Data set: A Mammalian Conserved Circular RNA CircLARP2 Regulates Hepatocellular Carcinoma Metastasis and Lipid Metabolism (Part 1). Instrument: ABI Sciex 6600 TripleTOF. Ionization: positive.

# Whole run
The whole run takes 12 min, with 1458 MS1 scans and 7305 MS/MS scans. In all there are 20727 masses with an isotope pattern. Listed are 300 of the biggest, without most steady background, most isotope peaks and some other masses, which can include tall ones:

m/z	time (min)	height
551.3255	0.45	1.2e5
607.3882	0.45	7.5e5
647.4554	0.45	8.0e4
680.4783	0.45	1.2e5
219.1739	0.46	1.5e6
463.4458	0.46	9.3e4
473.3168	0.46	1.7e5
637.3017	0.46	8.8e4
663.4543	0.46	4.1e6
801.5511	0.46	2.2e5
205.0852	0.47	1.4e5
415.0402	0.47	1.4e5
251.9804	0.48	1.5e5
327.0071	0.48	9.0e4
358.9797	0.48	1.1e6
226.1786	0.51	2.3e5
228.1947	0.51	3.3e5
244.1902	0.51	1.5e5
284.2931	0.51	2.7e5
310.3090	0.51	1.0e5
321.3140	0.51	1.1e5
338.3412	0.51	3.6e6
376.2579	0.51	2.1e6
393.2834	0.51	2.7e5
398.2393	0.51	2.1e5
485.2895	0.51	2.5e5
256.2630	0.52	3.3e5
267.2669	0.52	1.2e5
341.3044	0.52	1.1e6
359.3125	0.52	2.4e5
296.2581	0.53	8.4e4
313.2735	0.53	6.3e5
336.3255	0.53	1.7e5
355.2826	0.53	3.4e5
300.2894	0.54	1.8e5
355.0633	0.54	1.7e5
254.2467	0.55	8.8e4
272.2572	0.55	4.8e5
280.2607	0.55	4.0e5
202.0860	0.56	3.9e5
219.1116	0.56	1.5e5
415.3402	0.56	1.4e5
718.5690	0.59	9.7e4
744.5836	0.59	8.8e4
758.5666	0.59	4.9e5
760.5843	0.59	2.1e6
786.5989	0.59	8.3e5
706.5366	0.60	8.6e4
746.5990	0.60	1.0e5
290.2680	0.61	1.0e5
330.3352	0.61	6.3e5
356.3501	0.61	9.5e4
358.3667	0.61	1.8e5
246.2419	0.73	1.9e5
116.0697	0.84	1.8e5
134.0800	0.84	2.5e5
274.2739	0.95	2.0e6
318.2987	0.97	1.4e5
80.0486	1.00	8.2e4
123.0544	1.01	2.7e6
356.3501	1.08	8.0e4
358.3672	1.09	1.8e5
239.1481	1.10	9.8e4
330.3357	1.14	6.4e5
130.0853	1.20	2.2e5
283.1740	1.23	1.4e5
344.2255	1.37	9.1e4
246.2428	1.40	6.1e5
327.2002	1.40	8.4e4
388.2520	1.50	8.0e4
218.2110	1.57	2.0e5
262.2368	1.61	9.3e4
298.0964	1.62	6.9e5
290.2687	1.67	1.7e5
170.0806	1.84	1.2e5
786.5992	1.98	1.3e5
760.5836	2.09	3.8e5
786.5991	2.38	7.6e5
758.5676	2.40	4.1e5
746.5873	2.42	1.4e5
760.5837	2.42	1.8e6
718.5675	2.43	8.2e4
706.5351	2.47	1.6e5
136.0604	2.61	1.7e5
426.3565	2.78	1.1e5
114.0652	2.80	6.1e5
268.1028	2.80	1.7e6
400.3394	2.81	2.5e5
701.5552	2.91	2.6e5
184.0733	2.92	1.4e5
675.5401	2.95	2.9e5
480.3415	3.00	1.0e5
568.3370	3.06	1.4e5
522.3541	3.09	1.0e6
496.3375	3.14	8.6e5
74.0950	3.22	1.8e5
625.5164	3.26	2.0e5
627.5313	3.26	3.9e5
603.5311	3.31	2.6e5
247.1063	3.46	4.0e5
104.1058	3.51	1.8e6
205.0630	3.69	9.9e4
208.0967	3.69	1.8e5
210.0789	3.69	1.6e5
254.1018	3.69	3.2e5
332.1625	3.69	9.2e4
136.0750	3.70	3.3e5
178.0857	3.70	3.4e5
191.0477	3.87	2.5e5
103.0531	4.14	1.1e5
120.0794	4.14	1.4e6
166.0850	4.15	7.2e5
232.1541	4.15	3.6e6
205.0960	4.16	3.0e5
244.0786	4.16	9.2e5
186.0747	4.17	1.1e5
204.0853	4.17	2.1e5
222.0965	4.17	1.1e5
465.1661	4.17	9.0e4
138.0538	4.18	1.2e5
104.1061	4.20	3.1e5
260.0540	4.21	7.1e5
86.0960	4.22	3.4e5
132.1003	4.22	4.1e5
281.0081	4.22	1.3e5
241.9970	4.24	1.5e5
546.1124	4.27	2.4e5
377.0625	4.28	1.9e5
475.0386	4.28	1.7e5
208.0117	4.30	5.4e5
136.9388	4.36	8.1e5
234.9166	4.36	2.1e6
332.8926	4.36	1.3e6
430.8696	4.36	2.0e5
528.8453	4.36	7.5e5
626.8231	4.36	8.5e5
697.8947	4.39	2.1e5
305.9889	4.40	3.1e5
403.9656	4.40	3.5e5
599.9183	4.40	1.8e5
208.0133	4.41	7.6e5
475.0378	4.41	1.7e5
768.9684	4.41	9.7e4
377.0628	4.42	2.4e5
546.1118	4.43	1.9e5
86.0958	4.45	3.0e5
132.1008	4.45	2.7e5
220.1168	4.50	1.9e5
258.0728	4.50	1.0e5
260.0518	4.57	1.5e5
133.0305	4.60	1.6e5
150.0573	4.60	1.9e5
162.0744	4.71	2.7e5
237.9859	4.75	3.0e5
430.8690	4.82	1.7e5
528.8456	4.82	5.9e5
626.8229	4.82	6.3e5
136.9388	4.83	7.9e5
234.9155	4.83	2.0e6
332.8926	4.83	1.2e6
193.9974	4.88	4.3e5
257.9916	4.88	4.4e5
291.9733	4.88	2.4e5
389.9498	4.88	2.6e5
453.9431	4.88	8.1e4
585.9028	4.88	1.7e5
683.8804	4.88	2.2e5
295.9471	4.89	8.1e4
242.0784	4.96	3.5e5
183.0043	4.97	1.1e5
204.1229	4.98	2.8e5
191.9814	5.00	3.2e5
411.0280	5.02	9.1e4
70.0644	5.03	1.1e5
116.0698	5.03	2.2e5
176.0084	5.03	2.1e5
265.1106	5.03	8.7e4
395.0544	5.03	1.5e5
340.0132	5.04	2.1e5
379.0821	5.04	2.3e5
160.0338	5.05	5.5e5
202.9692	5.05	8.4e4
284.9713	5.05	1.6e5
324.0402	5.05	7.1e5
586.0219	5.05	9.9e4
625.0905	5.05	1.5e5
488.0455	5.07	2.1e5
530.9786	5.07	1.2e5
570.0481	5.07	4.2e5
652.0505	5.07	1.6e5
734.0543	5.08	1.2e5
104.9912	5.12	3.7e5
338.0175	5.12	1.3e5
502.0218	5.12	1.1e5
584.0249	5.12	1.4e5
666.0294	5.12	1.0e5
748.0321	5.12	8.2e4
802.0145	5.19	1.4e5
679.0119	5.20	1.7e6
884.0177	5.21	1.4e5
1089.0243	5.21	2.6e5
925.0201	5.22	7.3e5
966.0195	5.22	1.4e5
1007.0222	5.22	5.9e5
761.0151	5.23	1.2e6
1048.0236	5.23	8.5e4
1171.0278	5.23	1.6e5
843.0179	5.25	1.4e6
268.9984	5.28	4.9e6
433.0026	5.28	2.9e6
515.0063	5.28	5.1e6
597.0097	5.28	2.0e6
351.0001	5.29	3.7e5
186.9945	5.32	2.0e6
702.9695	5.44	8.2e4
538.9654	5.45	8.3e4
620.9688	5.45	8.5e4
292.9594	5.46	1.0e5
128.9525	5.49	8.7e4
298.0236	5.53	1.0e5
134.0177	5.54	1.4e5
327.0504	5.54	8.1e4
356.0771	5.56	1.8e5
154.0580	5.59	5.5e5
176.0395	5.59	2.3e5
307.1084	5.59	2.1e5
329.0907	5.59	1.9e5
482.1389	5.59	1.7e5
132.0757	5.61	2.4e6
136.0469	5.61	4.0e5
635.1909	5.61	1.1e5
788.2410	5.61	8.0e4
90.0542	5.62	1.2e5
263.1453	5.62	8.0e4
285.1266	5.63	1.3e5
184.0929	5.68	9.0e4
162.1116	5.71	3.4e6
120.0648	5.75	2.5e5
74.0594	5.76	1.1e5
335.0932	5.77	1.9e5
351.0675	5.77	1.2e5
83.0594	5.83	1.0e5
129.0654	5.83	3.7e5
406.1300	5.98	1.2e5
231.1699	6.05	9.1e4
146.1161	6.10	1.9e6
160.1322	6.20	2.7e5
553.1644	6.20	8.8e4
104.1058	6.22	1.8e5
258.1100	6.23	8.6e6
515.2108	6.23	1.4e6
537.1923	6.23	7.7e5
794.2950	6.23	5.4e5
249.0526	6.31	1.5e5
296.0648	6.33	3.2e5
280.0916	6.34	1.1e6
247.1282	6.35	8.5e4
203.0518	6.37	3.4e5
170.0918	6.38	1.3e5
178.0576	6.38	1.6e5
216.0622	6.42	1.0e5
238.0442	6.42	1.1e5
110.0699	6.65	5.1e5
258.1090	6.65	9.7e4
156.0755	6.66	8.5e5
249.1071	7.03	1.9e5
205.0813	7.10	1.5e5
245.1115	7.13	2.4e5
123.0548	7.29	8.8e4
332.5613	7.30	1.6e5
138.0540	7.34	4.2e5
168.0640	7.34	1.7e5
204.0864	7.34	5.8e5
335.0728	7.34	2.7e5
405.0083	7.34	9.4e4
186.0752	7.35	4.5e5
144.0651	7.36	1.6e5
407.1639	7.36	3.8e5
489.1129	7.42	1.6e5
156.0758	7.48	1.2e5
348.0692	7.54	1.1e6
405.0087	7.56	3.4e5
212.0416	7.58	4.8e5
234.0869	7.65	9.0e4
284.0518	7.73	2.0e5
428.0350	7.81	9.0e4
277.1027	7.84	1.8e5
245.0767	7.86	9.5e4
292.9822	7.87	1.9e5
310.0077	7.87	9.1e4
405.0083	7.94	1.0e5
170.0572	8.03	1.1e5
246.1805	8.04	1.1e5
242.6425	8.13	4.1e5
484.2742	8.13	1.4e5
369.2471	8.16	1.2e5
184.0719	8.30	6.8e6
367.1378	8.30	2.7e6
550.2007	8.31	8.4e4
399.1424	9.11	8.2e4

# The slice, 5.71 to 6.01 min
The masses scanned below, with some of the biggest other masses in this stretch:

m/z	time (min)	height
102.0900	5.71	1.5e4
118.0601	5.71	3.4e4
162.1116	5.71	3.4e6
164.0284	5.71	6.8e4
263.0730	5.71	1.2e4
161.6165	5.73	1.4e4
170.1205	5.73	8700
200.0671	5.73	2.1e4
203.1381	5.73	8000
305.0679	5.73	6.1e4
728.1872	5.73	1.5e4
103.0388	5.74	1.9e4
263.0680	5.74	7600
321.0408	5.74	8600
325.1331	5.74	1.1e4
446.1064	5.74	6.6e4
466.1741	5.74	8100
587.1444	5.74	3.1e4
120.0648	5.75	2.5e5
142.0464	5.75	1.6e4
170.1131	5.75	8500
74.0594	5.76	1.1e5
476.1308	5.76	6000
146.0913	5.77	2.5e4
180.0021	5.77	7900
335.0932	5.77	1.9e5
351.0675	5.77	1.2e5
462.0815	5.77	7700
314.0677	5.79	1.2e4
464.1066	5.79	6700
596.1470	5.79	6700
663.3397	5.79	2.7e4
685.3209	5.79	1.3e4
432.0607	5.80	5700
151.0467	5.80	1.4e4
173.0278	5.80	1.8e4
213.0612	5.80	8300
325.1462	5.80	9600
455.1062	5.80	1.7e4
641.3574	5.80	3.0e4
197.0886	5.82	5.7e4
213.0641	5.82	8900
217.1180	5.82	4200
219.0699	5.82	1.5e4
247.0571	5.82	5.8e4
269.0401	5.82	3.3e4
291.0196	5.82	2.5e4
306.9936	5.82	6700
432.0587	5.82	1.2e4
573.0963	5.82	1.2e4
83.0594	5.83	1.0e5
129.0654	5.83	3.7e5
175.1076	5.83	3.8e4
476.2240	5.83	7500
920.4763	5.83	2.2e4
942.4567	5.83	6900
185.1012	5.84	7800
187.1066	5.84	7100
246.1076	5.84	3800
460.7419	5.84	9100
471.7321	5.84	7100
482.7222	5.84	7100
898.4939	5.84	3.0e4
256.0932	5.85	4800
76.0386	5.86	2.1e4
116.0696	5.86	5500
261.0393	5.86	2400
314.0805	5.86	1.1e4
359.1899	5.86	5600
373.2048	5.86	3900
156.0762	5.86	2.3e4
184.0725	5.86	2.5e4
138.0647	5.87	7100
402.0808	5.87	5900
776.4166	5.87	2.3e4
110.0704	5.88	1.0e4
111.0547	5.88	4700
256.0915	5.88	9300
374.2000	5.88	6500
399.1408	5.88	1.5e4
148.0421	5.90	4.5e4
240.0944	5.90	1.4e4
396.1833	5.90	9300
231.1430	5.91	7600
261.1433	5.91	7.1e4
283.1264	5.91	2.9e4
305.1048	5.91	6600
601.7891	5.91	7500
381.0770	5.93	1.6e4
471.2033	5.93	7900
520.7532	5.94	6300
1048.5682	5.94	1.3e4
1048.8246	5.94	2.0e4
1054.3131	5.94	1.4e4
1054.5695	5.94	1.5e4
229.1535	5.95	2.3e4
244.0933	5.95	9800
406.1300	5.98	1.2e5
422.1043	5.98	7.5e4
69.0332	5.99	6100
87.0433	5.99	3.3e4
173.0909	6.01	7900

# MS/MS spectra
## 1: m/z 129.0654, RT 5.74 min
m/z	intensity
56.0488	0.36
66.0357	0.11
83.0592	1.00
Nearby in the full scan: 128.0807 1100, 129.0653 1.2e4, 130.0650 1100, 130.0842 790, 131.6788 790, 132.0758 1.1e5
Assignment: The ion is C5H9N2O2+. Confidence 1.00. Likely class: Carboxylic acids and derivatives.
Peak formulas, by exact mass: m/z 56.0488 C3H6N+ (C2H3NO2 lost); m/z 83.0592 C4H7N2+ (CH2O2 lost)

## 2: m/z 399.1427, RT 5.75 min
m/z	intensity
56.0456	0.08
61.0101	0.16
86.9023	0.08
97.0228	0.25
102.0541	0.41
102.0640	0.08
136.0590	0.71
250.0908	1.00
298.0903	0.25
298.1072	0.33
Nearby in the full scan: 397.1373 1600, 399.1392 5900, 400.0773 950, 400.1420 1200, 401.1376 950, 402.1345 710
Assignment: The ion is C15H23N6O5S+. Confidence 0.98. Likely class: 5'-deoxyribonucleosides. A better scan would help confirm this.
Peak formulas, by exact mass: m/z 61.0101 C2H5S+; m/z 102.0541 C4H8NO2+; m/z 298.0903 C14H12N5O3+

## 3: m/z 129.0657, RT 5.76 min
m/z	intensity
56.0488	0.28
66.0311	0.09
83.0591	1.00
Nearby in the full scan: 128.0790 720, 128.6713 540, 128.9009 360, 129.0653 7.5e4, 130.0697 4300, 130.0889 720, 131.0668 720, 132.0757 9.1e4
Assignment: The ion is C5H9N2O2+. Confidence 1.00. Likely class: Carboxylic acids and derivatives.
Peak formulas, by exact mass: m/z 56.0488 C3H6N+ (C2H3NO2 lost); m/z 83.0591 C4H7N2+ (CH2O2 lost)

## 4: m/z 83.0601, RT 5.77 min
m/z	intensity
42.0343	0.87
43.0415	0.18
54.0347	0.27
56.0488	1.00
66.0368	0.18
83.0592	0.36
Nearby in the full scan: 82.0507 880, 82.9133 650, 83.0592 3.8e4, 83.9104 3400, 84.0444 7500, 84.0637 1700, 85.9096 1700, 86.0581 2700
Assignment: Appears at about the same time as scan 1, whose fragments include this mass, so it may be a piece formed before the scan. From this scan alone: The ion is C4H7N2+. Possibly formed in the source. Confidence 0.98.
Peak formulas, by exact mass: m/z 42.0343 C2H4N+ (C2H3N lost); m/z 54.0347 C3H4N+ (CH3N lost); m/z 56.0488 C3H6N+ (HCN lost); m/z 83.0592 precursor

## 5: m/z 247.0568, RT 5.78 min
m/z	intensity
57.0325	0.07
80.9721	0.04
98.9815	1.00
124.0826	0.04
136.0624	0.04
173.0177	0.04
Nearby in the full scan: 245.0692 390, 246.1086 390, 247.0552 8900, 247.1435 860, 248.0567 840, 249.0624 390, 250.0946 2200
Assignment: The ion is C6H16O8P+. Another ion of the same compound would help confirm this. Some main peaks are unassigned, so the spectrum may be mixed.

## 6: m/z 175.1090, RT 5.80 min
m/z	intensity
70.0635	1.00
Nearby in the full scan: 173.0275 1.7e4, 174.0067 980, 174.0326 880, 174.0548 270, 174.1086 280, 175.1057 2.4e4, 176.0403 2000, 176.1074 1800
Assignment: Ion formula probably C7H15N2O3+. A better scan would help confirm this.

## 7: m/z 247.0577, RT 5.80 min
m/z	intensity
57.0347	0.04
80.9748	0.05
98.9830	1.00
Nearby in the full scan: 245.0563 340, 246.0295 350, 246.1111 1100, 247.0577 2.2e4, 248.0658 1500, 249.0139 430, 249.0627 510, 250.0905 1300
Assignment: [M+H]+ of C6H15O8P; best candidate, uncertain: glycero-3-phospho-(1'-glycerol), O=P(O)(OCC(O)CO)OCC(O)CO. Confidence 0.69.
Structure candidates for C6H15O8P [M+H]+, most likely first: glycero-3-phospho-(1'-glycerol), O=P(O)(OCC(O)CO)OCC(O)CO (0.69); O=P(O)(OCC(O)CO)OC(CO)CO (0.04); none of these (0.27)
Peak formulas, by exact mass: m/z 80.9748 H2O3P+; m/z 98.9830 H4O4P+

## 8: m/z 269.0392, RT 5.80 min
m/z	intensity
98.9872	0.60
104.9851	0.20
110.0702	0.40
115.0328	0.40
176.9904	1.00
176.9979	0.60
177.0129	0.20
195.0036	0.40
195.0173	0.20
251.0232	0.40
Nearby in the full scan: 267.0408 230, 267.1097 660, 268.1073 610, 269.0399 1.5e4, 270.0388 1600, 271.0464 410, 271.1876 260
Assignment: Appears at about the same time as scan 7, and together they fit one molecule, C6H15O8P, as [M+H]+ there and [M+Na]+ here. That would make the ion C6H15NaO8P+.

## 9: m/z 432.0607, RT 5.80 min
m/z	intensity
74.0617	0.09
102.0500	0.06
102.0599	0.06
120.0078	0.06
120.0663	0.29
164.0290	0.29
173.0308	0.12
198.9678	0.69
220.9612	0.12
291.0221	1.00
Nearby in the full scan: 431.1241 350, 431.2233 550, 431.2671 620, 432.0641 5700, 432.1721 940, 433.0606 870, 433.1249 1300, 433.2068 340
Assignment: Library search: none. Candidate ion formulas, none certain: C15H19N3O8PS+ 0.10.

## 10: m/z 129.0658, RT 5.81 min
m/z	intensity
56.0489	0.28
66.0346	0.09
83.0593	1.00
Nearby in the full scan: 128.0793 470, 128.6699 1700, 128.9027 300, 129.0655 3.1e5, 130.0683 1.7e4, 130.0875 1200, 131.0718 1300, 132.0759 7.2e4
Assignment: The ion is C5H9N2O2+. Confidence 1.00. Likely class: Carboxylic acids and derivatives.
Peak formulas, by exact mass: m/z 56.0489 C3H6N+ (C2H3NO2 lost); m/z 66.0346 C4H4N+ (CH5NO2 lost); m/z 83.0593 C4H7N2+ (CH2O2 lost)

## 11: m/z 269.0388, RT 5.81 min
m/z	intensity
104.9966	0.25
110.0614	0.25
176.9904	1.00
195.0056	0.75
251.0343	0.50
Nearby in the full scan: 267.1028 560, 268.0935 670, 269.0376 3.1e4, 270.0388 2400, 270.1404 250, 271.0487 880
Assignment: Appears at about the same time as scan 7, and the two masses fit one molecule, C6H15O8P, as [M+H]+ there and [M+Na]+ here. [M+Na]+ of C6H15O8P; best candidate, uncertain: glycero-3-phospho-(1'-glycerol), O=P(O)(OCC(O)CO)OCC(O)CO. Another ion of the same compound would help confirm this. Confidence 0.67.
Peak formulas, by exact mass: m/z 176.9904 C3H7NaO5P+ (C3H8O3 lost); m/z 195.0056 C5H8O6P+

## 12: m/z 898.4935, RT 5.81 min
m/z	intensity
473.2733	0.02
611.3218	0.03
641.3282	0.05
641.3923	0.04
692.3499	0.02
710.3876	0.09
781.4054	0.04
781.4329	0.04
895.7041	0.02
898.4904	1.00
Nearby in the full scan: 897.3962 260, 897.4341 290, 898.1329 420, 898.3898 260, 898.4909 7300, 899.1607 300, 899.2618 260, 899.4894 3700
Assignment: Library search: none. No confident formula.

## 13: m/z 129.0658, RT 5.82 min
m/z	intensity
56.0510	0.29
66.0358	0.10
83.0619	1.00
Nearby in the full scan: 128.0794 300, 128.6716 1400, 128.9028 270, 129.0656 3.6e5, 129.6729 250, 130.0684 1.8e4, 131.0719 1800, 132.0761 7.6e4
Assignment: The ion is C5H9N2O2+. A better scan would help confirm this.

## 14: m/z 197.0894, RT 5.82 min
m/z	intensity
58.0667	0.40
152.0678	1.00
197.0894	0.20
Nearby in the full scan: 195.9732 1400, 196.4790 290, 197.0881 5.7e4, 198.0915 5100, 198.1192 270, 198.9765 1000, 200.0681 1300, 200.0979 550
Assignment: Comes out with scan 6, and the two masses fit one molecule, C7H14N2O3, as [M+H]+ there and [M+Na]+ here. So this ion is probably C7H14N2NaO3+.
Peak formulas, by exact mass: m/z 152.0678 C6H11NNaO2+ (CH3NO lost); m/z 197.0894 precursor

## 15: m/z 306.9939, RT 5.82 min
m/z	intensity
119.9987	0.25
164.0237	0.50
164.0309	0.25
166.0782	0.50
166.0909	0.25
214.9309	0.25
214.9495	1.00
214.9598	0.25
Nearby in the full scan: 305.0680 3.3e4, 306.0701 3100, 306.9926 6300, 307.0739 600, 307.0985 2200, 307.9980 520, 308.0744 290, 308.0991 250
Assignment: Ion formula probably C6H14KNaO8P+. Another ion of the same compound would help confirm this.

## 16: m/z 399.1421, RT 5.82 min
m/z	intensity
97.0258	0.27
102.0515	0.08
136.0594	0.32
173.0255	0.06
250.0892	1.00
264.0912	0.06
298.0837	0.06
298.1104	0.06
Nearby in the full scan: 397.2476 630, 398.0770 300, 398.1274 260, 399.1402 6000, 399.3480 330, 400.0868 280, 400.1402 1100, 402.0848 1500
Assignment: The ion is C15H23N6O5S+. Confidence 1.00. Likely class: 5'-deoxyribonucleosides.
Peak formulas, by exact mass: m/z 136.0594 C4H10NO4+; m/z 173.0255 C7H9O3S+; m/z 298.0837 C12H16N3O4S+

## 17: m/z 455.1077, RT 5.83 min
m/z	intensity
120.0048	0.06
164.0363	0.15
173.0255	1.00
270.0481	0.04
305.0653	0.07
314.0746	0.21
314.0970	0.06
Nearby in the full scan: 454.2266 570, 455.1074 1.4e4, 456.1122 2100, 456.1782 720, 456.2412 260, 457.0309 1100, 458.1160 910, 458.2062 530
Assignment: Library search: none. Candidate ion formulas, none certain: C14H23N4O11S+ 0.11.

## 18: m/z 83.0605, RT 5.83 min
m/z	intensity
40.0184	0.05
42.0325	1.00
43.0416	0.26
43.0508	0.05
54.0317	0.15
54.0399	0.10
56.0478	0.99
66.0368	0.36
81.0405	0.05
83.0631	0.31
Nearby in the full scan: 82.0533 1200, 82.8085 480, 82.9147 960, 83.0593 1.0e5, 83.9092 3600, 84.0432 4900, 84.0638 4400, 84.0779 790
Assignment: Elutes with scan 1, whose fragments include this mass, so it may be a piece formed before the scan. Without that clue: The ion is C4H7N2+. Possibly formed in the source.

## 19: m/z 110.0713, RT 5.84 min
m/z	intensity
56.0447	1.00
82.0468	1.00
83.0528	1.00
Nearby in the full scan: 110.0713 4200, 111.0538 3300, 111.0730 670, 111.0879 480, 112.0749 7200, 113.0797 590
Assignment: Ion formula probably C5H8N3+. Some main peaks are unassigned, so the spectrum may be mixed.

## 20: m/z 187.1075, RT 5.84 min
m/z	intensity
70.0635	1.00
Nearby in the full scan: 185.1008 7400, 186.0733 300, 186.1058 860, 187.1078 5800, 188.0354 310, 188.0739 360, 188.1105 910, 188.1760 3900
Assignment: Ion formula probably C8H15N2O3+.

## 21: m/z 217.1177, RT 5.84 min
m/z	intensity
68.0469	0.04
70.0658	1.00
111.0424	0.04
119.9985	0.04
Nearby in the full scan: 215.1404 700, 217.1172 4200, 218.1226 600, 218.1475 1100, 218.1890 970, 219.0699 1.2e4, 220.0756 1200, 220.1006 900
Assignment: Ion formula probably C9H17N2O4+. Confidence 0.87. Likely class: Carboxylic acids and derivatives.
Peak formulas, by exact mass: m/z 70.0658 C4H8N+; m/z 111.0424 C6H7O2+

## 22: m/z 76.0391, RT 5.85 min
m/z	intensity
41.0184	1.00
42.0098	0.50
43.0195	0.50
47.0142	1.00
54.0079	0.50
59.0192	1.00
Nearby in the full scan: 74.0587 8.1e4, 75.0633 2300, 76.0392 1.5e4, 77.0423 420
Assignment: Ion formula probably C2H6NO2+. Some main peaks are unassigned, so the spectrum may be mixed.

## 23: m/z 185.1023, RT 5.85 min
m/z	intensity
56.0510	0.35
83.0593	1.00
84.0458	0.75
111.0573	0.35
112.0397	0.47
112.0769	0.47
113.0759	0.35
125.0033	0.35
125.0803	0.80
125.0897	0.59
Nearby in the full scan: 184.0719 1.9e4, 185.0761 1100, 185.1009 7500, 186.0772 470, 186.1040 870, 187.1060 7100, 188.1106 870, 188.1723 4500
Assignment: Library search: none. No confident formula. Precursor loses C2H4O2 to 125.0803. Small ions: 112.0397 C5H6NO2+.

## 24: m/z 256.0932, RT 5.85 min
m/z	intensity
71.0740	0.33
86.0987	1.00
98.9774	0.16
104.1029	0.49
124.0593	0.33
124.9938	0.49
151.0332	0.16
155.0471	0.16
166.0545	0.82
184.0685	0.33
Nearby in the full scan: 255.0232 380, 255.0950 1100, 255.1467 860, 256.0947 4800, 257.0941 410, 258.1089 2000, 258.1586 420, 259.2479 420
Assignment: Ion formula probably C8H19NO6P+. Some main peaks are unassigned, so the spectrum may be mixed.

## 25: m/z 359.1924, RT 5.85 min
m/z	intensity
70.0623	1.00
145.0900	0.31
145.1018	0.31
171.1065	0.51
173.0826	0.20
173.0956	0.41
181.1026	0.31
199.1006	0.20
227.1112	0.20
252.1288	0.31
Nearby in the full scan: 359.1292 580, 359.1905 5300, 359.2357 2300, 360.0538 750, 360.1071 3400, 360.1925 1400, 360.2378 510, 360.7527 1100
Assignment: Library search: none. No confident formula. Small ions: 145.1018 C11H13+.

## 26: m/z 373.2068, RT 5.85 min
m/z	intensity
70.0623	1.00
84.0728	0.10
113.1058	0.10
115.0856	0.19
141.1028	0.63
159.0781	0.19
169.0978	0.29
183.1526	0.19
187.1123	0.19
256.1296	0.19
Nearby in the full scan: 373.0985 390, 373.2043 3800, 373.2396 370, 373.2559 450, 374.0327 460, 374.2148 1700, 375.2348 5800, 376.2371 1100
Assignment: Ion formula probably C16H29N4O6+. Confidence 0.65.
Peak formulas, by exact mass: m/z 113.1058 C6H13N2+; m/z 115.0856 C5H11N2O+; m/z 141.1028 C7H13N2O+; m/z 169.0978 C8H13N2O2+; m/z 187.1123 C13H15O+; m/z 256.1296 C11H18N3O4+

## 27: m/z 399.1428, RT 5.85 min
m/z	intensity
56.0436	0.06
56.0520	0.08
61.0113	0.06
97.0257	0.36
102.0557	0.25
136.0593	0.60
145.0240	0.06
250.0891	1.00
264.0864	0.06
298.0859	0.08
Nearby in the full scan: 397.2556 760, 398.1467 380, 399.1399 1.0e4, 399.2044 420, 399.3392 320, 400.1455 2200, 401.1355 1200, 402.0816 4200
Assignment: [M]+ of S-adenosyl-L-methionine (C15H23N6O5S); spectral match. C[S+](CCC(N)C(=O)O)CC1OC(n2cnc3c(N)ncnc32)C(O)C1O. Compound class: Nucleosides, nucleotides, and analogues / 5-deoxyribonucleosides.
Peak formulas, by exact mass: m/z 61.0113 C2H5S+; m/z 102.0557 C4H8NO2+ from *CCC(N)C(=O)O; m/z 136.0593 C4H10NO4+

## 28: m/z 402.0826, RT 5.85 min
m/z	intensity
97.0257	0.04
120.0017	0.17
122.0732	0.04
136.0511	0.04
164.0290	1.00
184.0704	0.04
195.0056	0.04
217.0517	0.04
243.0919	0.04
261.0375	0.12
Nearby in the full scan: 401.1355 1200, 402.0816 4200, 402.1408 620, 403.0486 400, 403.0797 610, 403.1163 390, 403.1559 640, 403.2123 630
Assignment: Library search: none. Candidate ion formulas, none certain: C17H16ClF3N3O3+ 0.38.

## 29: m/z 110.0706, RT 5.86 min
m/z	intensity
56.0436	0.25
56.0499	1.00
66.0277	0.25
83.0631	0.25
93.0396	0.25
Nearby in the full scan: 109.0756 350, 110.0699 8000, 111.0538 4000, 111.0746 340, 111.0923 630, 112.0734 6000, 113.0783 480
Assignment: C5H8N3+; most likely C5H7N3 as [M+H]+. No structure assigned. A better scan would help confirm this. Confidence 0.84.
Structure candidates for C5H7N3 [M+H]+, most likely first: 3,4-diaminopyridine, N=c1cc[nH]cc1N (0.25); none of these (0.75)
Peak formulas, by exact mass: m/z 56.0499 C3H6N+ (C2H2N2 lost)

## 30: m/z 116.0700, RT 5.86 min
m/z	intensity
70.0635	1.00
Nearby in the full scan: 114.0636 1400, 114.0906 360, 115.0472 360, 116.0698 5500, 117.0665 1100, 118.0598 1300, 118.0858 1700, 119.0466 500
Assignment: The ion is C5H10NO2+. A better scan would help confirm this.

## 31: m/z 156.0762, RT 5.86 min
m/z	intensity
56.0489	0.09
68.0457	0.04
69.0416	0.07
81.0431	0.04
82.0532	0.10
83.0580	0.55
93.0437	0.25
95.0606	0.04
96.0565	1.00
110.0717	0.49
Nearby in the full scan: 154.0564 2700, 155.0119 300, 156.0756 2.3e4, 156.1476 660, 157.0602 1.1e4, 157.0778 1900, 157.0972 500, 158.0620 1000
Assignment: C6H10N3O2+; most likely C6H9N3O2 as [M+H]+. No structure assigned. Confidence 0.95.
Peak formulas, by exact mass: m/z 56.0489 C3H6N+; m/z 93.0437 C5H5N2+ (CH5NO2 lost); m/z 95.0606 C5H7N2+ (CH3NO2 lost); m/z 96.0565 C4H6N3+ (C2H4O2 lost); m/z 110.0717 C5H8N3+ (CH2O2 lost)

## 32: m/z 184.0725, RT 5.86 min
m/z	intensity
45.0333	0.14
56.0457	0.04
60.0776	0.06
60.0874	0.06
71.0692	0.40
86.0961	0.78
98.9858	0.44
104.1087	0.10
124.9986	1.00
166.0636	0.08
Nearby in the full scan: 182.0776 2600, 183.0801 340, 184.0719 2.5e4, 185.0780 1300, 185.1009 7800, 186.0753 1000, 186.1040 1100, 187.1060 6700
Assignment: The ion is C5H15NO4P+. Confidence 1.00.
Peak formulas, by exact mass: m/z 45.0333 C2H5O+; m/z 86.0961 C5H12N+ (H3PO4 lost); m/z 124.9986 C2H6O4P+ (C3H9N lost); m/z 166.0636 C5H13NO3P+ (H2O lost)

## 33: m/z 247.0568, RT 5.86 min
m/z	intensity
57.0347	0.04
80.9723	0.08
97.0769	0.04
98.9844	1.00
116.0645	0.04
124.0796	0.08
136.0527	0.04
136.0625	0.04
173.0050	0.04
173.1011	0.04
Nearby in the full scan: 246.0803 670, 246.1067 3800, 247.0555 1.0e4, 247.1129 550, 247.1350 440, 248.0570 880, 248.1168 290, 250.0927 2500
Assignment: The ion is C6H16O8P+. Confidence 0.97.
Structure candidates for C6H15O8P [M+H]+, most likely first: glycero-3-phospho-(1'-glycerol), O=P(O)(OCC(O)CO)OCC(O)CO (0.22); O=P(O)(OCC(O)CO)OC(CO)CO (0.05); none of these (0.73)
Peak formulas, by exact mass: m/z 80.9723 H2O3P+; m/z 98.9844 H4O4P+

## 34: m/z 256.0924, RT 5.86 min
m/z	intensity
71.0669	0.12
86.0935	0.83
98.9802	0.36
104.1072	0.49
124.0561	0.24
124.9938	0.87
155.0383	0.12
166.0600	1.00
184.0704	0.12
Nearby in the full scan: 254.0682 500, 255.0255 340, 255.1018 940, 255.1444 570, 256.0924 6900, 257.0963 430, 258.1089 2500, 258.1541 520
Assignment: Ion formula probably C8H19NO6P+. Some main peaks are unassigned, so the spectrum may be mixed.

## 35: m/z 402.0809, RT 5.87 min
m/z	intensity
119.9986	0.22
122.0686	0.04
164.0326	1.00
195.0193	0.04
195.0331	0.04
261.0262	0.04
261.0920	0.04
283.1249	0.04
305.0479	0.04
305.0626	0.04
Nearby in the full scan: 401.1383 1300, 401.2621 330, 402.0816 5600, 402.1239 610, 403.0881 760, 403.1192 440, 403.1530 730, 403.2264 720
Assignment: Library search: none. Candidate ion formulas, none certain: C11H22N3O9P2+ 0.12.

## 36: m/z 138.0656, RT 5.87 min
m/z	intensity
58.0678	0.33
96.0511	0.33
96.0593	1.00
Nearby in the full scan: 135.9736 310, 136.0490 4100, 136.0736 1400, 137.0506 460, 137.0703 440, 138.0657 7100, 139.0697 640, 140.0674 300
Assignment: Ion formula probably C6H8N3O+. A better scan would help confirm this. Some main peaks are unassigned, so the spectrum may be mixed.

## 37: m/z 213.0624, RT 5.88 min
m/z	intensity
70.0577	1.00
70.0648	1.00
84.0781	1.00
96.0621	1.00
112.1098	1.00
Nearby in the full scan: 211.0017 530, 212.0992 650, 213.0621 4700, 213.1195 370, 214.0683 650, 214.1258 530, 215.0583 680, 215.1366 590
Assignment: Appears at about the same time as scan 14, and together they fit one molecule, C7H14N2O3, as [M+Na]+ there and [M+K]+ here. That would make the ion C7H14KN2O3+.

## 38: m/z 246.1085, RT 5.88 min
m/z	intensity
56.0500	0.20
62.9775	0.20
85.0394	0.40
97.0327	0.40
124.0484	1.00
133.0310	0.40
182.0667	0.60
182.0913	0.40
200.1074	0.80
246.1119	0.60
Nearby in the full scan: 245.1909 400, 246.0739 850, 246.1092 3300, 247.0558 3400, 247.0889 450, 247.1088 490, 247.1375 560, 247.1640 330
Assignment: Ion formula probably C12H17NNaO3+. Another ion of the same compound would help confirm this. Some main peaks are unassigned, so the spectrum may be mixed.

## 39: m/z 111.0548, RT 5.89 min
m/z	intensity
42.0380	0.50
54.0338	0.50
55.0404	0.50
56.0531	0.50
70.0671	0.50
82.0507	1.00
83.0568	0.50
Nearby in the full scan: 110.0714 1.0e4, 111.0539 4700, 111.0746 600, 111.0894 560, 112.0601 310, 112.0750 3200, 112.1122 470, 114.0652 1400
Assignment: The ion is C5H7N2O+. A better scan would help confirm this. Some main peaks are unassigned, so the spectrum may be mixed.

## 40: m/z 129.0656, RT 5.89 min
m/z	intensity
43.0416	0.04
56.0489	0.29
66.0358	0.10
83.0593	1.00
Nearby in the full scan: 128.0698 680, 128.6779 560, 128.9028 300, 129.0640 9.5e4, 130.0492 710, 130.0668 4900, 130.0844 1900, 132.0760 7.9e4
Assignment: The ion is C5H9N2O2+. Confidence 1.00. Likely class: Carboxylic acids and derivatives.
Peak formulas, by exact mass: m/z 56.0489 C3H6N+ (C2H3NO2 lost); m/z 83.0593 C4H7N2+ (CH2O2 lost)

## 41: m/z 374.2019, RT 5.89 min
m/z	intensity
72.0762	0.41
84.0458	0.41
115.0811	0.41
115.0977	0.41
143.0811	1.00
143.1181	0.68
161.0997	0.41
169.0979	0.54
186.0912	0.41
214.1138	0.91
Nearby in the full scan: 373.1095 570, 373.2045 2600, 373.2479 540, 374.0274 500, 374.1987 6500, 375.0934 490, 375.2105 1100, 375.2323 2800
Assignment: Tentatively CC(N)C(=O)NC(C)C(=O)NC(C)C(=O)NC(C)C(=O)NC(C)C(=O)O or a related isomer (C15H27N5O6, [M+H]+). A better scan would help confirm this. Confidence 0.56.
Peak formulas, by exact mass: m/z 115.0977 C4H11N4+; m/z 143.0811 C6H11N2O2+; m/z 143.1181 C7H15N2O+; m/z 169.0979 C8H13N2O2+; m/z 186.0912 C12H12NO+

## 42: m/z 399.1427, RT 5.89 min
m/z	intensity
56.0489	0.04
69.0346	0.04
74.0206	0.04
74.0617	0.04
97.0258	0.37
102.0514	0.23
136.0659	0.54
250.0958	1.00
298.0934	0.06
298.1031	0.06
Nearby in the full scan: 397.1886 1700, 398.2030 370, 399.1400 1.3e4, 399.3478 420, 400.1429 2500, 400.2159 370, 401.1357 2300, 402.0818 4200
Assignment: Neutral formula C15H22N6O5S ([M+H]+); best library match S-adenosyl-L-methionine, SMILES C[S+](CCC(N)C(=O)[O-])CC1OC(n2cnc3c(N)ncnc32)C(O)C1O.
Peak formulas, by exact mass: m/z 56.0489 C3H6N+; m/z 69.0346 C4H5O+; m/z 250.0958 C7H16N5O3S+; m/z 298.0934 C14H12N5O3+

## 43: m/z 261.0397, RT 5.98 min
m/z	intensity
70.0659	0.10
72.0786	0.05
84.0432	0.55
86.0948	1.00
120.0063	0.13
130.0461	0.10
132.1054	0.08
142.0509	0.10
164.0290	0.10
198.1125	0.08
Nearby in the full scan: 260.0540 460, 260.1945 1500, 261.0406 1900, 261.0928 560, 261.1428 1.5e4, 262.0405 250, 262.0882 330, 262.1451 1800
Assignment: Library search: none. No confident formula. Small ions: 70.0659 C4H8N+. The spectrum may be mixed.

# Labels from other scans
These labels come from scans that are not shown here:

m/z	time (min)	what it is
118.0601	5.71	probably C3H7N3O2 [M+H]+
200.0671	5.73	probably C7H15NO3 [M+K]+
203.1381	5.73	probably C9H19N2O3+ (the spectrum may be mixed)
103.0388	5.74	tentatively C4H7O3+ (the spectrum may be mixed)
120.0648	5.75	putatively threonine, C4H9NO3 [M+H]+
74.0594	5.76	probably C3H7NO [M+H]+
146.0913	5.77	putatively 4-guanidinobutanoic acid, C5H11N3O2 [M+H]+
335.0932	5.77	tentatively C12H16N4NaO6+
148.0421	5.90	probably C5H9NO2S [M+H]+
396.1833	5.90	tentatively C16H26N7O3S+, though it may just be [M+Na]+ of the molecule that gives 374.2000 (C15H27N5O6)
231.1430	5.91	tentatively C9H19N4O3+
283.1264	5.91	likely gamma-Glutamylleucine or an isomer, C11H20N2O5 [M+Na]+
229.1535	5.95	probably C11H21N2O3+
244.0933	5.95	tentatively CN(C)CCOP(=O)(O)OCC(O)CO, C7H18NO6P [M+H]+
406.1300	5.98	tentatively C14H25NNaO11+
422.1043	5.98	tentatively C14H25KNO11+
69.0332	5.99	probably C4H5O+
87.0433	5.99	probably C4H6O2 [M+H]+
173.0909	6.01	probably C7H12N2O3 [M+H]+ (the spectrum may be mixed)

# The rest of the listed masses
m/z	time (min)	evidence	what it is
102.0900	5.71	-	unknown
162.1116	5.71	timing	probably [M+H]+ of the molecule that gives 200.0671 (C7H15NO3)
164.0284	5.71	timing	probably [M+2Na-H]+ of the molecule that gives 120.0648 (putatively threonine)
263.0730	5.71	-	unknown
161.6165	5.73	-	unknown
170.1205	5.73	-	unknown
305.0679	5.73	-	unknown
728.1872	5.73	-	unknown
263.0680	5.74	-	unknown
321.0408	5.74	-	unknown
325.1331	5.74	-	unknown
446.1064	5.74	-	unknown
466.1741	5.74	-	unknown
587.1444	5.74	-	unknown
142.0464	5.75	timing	probably [M+Na]+ of the molecule that gives 120.0648 (putatively threonine)
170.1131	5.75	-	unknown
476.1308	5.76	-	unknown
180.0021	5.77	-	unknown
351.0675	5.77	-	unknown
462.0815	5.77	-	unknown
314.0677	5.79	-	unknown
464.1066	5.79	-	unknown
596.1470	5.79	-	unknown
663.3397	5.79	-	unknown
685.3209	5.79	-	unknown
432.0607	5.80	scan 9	unknown
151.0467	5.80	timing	probably [M+Na]+ of the molecule that gives 129.0654 (C5H8N2O2)
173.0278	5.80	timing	probably [M+2Na-H]+ of the molecule that gives 129.0654 (C5H8N2O2)
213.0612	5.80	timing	probably [M+K]+ of the molecule that gives 197.0886 (C7H14N2O3)
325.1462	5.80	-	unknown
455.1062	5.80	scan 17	unknown
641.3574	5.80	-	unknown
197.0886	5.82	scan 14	probably C7H14N2O3 [M+Na]+
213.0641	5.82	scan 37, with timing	probably [M+K]+ of the molecule that gives 197.0886 (C7H14N2O3)
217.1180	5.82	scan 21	tentatively C9H17N2O4+
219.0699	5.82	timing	probably [M+2Na-H]+ of the molecule that gives 197.0886 (C7H14N2O3)
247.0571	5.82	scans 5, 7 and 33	tentatively glycero-3-phospho-(1'-glycerol), C6H15O8P [M+H]+
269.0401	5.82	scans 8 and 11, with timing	probably [M+Na]+ of the molecule that gives 247.0571 (tentatively glycero-3-phospho-(1'-glycerol))
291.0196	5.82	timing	probably [M+2Na-H]+ of the molecule that gives 247.0571 (tentatively glycero-3-phospho-(1'-glycerol))
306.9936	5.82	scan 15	tentatively C6H14KNaO8P+
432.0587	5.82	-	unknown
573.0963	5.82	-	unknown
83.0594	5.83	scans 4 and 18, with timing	C4H7N2+, probably an in-source fragment of the molecule that gives 129.0654 (C5H8N2O2)
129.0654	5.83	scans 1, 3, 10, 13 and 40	C5H9N2O2+, which with 151.0467, 173.0278 and 83.0594 fits [M+H]+ of C5H8N2O2
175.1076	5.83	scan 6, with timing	probably [M+H]+ of the molecule that gives 197.0886 (C7H14N2O3)
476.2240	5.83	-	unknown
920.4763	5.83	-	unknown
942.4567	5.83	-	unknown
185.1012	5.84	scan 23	unknown
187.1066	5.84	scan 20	tentatively C8H15N2O3+
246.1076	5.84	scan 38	tentatively C12H17NNaO3+ (the spectrum may be mixed)
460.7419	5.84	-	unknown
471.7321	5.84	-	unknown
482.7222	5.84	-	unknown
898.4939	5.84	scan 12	unknown
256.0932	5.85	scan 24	tentatively C8H19NO6P+ (the spectrum may be mixed)
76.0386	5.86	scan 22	tentatively C2H6NO2+ (the spectrum may be mixed)
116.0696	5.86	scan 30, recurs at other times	probably C5H10NO2+ (perhaps background, or a peak's tail)
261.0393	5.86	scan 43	unknown
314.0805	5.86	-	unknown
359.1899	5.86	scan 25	unknown
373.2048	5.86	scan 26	tentatively C16H29N4O6+
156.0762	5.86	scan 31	probably C6H9N3O2 [M+H]+
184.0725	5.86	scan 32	C5H15NO4P+
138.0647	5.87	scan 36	tentatively C6H8N3O+ (the spectrum may be mixed)
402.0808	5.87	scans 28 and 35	unknown
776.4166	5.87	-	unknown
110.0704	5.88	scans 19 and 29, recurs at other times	probably C5H7N3 [M+H]+ (perhaps background, or a peak's tail)
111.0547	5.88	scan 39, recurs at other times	probably C5H7N2O+ (the spectrum may be mixed) (perhaps background, or a peak's tail)
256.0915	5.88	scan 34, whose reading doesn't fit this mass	unknown
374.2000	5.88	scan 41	tentatively CC(N)C(=O)NC(C)C(=O)NC(C)C(=O)NC(C)C(=O)NC(C)C(=O)O or an isomer, C15H27N5O6 [M+H]+
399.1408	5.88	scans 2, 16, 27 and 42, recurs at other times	putatively S-adenosyl-L-methionine, C15H23N6O5S [M]+ (perhaps background, or a peak's tail)
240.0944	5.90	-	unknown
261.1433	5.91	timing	probably [M+H]+ of the molecule that gives 283.1264 (likely gamma-Glutamylleucine or an isomer)
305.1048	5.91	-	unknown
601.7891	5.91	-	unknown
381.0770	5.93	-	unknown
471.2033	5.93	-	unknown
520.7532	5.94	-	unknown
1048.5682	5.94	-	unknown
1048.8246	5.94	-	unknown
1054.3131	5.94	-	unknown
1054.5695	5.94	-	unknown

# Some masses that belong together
- At 5.73 min, 2 masses probably come from one molecule, C7H15NO3: 200.0671 [M+K]+ and 162.1116 [M+H]+.
- At 5.75 min, 3 masses probably come from one molecule, putatively threonine (C4H9NO3): 120.0648 [M+H]+, 142.0464 [M+Na]+ and 164.0284 [M+2Na-H]+.
- At 5.82 min, 3 masses probably come from one molecule, tentatively glycero-3-phospho-(1'-glycerol) (C6H15O8P): 247.0571 [M+H]+, 269.0401 [M+Na]+ and 291.0196 [M+2Na-H]+.
- At 5.82 min, 5 masses probably come from one molecule, C7H14N2O3: 197.0886 [M+Na]+, 175.1076 [M+H]+, 213.0612 [M+K]+, 213.0641 [M+K]+ and 219.0699 [M+2Na-H]+.
- At 5.83 min, 4 masses probably come from one molecule, C5H8N2O2: 129.0654 [M+H]+, 151.0467 [M+Na]+, 173.0278 [M+2Na-H]+ and 83.0594 fragment.
- At 5.91 min, 2 masses probably come from one molecule, likely gamma-Glutamylleucine or an isomer (C11H20N2O5): 283.1264 [M+Na]+ and 261.1433 [M+H]+.